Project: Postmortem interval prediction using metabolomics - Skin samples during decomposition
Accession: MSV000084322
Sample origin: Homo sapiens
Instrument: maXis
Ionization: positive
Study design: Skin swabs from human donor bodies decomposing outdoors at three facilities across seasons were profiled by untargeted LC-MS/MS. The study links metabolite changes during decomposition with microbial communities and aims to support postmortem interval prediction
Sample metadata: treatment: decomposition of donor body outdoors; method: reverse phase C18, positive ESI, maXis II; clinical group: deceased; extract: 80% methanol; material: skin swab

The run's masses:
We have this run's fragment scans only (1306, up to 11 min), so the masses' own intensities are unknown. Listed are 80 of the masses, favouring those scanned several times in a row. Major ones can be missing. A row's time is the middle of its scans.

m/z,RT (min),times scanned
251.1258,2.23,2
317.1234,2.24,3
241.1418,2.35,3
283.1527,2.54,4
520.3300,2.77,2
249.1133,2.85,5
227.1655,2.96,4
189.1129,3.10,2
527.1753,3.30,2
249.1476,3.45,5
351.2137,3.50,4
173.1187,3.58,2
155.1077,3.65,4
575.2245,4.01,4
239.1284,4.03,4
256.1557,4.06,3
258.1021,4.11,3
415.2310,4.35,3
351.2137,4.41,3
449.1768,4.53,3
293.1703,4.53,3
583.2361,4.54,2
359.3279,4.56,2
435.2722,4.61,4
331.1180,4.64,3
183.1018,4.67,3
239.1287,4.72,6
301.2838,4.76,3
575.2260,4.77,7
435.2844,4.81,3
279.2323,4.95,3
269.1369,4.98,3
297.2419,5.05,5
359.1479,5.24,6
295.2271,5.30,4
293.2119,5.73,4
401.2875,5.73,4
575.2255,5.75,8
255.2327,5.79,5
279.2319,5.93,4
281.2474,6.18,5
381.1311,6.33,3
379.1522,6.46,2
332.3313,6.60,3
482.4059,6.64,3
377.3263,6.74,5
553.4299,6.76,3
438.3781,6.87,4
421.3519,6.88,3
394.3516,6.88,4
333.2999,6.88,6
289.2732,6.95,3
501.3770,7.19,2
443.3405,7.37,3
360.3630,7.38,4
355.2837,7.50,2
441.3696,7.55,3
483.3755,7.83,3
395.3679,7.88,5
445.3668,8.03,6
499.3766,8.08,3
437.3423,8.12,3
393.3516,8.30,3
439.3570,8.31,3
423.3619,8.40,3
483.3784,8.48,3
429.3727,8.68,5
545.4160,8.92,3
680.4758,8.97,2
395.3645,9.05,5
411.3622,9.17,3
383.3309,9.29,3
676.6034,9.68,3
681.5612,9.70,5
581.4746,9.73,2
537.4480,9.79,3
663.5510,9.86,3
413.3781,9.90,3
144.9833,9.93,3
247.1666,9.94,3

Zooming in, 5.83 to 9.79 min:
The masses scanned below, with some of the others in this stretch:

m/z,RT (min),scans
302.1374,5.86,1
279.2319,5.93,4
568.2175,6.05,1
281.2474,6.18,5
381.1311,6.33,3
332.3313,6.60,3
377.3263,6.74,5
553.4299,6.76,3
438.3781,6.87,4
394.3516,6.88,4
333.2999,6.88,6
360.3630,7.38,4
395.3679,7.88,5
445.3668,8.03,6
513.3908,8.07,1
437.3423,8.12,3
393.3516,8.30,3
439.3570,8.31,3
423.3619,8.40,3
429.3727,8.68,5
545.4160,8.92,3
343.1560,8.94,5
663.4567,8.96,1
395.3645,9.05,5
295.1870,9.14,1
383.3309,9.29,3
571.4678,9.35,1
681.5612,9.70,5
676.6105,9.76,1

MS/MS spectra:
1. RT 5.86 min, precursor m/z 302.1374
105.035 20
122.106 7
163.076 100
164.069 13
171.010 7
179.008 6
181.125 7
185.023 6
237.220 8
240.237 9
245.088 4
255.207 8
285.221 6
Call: Composition C17H20NO4+; not identified further.
Chance of each structure for C17H16O4 [M+NH4]+:
  39% CC(COC(=O)c1ccccc1)OC(=O)c1ccccc1
  3% 3-benzoyloxypropyl benzoate, O=C(OCCCOC(=O)c1ccccc1)c1ccccc1
  58% other
Peak assignments:
  164.069 C9H10NO2+ loss of C8H10O2
  163.076 C10H11O2+ loss of C7H9NO2

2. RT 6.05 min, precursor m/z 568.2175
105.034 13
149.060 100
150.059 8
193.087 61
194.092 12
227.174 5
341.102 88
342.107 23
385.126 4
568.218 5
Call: C30H34NO10+; most likely C30H30O10 as [M+NH4]+. No structure assigned. Class: Benzene and substituted derivatives.
Chance of each structure for C30H30O10 [M+NH4]+:
  15% O=C(OCCOCCOC(=O)c1ccccc1C(=O)OCCOCCOC(=O)c1ccccc1)c1ccccc1 (in silico)
  6% O=C(OCCOCCOC(=O)c1ccc(C(=O)OCCOCCOC(=O)c2ccccc2)cc1)c1ccccc1 (in silico)
  79% other
Peak assignments:
  568.218 C30H34NO10+ precursor
  385.126 C21H21O7+ loss of C9H13NO3
  341.102 C19H17O6+
  193.087 C11H13O3+
  149.060 C9H9O2+
  105.034 C7H5O+

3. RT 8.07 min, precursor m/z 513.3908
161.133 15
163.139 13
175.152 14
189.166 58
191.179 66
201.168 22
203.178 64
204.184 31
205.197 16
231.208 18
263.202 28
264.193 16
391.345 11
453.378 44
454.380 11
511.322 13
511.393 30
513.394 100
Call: Composition C33H53O4+; not identified further. Class: Prenol lipids.
Peak assignments:
  513.394 C33H53O4+ precursor
  263.202 C17H27O2+
  231.208 C17H27+
  205.197 C15H25+
  203.178 C15H23+
  191.179 C14H23+
  189.166 C14H21+
  161.133 C12H17+

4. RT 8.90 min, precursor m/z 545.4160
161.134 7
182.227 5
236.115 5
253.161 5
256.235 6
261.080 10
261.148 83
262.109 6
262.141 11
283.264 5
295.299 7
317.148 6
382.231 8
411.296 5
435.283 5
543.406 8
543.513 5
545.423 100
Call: Best ion formula, uncertain: C32H58NaO5+. This ion alone may not settle the call.
Peak assignments:
  545.423 C32H58NaO5+ precursor
  295.299 C20H39O+
  283.264 C18H35O2+
  253.161 C18H21O+
  161.134 C12H17+

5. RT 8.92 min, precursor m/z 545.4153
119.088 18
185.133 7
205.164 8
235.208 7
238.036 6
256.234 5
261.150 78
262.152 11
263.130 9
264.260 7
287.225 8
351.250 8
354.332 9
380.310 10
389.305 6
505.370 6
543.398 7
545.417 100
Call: Best ion formula, uncertain: C32H58NaO5+. This ion alone may not settle the call.
Peak assignments:
  545.417 C32H58NaO5+ precursor
  287.225 C16H31O4+
  261.150 C16H21O3+
  235.208 C16H27O+
  185.133 C14H17+

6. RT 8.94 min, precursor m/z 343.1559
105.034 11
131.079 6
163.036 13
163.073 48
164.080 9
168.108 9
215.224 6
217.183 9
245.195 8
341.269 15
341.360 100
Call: Best ion formula, uncertain: C20H23O5+. This scan alone may not settle the call. Much of the strong signal is not assigned to this ion.

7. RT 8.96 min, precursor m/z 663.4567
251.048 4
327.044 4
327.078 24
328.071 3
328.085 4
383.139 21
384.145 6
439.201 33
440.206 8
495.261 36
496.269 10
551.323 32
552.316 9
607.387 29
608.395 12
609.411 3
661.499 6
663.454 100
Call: Composition C42H64O4P+; not identified further. Class: Organic phosphoric acids and derivatives.
Peak assignments:
  663.454 C42H64O4P+ precursor
  609.411 C38H58O4P+ loss of C4H6
  607.387 C38H56O4P+ loss of C4H8
  551.323 C34H48O4P+ loss of C8H16
  495.261 C30H40O4P+ loss of C12H24
  439.201 C26H32O4P+
  383.139 C22H24O4P+

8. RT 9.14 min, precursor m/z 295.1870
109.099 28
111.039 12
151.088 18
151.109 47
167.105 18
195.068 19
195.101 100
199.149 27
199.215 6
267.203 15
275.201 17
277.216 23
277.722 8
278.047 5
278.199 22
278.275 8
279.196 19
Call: Best ion formula, uncertain: C17H27O4+. This spectrum alone may not be enough to confirm it.

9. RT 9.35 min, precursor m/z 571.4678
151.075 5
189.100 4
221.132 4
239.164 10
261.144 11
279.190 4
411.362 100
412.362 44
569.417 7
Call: Ranked ion formulas (unconfirmed): C32H63N2O6+, score 0.13.

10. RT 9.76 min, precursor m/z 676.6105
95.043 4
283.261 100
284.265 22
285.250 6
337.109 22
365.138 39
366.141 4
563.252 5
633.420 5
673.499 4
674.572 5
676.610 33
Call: Tentatively CCCCCCCCCCCCCCCC(=O)OCCOCCOCCOCCOCCOCCCCCCCCCCCCC or a related isomer (C39H78O7, [M+NH4]+).
Peak assignments:
  676.610 C39H82NO7+ precursor
  283.261 C18H35O2+

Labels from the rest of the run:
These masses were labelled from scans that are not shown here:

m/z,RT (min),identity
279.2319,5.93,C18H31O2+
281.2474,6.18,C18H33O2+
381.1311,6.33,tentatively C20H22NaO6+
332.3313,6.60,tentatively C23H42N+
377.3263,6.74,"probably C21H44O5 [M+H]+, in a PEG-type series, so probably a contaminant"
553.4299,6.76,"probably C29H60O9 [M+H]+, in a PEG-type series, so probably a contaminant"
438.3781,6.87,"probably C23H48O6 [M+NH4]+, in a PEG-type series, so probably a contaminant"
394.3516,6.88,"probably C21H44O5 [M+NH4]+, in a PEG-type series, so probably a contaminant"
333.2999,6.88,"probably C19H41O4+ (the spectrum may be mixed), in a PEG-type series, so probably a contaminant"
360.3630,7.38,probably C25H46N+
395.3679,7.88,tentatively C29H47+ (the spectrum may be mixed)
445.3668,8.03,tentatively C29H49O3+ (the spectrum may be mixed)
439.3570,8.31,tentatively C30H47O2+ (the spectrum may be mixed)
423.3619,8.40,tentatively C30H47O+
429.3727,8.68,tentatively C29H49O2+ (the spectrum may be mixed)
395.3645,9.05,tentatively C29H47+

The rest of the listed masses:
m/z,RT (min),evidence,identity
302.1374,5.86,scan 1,C17H20NO4+
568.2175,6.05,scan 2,probably C30H30O10 [M+NH4]+
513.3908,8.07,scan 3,C33H53O4+
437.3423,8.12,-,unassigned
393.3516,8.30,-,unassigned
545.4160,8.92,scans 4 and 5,tentatively C32H58NaO5+
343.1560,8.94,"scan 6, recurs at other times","tentatively C20H23O5+ (the spectrum may be mixed) (perhaps background, or a peak's tail)"
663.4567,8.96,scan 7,C42H64O4P+
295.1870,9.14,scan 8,tentatively C17H27O4+
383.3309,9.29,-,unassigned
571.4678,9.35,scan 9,unassigned
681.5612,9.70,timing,"probably [M+Na]+ of the molecule that gives 676.6105 (C39H78O7), usually a lab contaminant"
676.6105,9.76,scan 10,"tentatively CCCCCCCCCCCCCCCC(=O)OCCOCCOCCOCCOCCOCCCCCCCCCCCCC or an isomer, C39H78O7 [M+NH4]+, usually a lab contaminant"

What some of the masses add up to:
- At 9.76 min, 2 masses probably come from one molecule, tentatively CCCCCCCCCCCCCCCC(=O)OCCOCCOCCOCCOCCOCCCCCCCCCCCCC or an isomer (C39H78O7), usually a lab contaminant: 676.6105 [M+NH4]+ and 681.5612 [M+Na]+.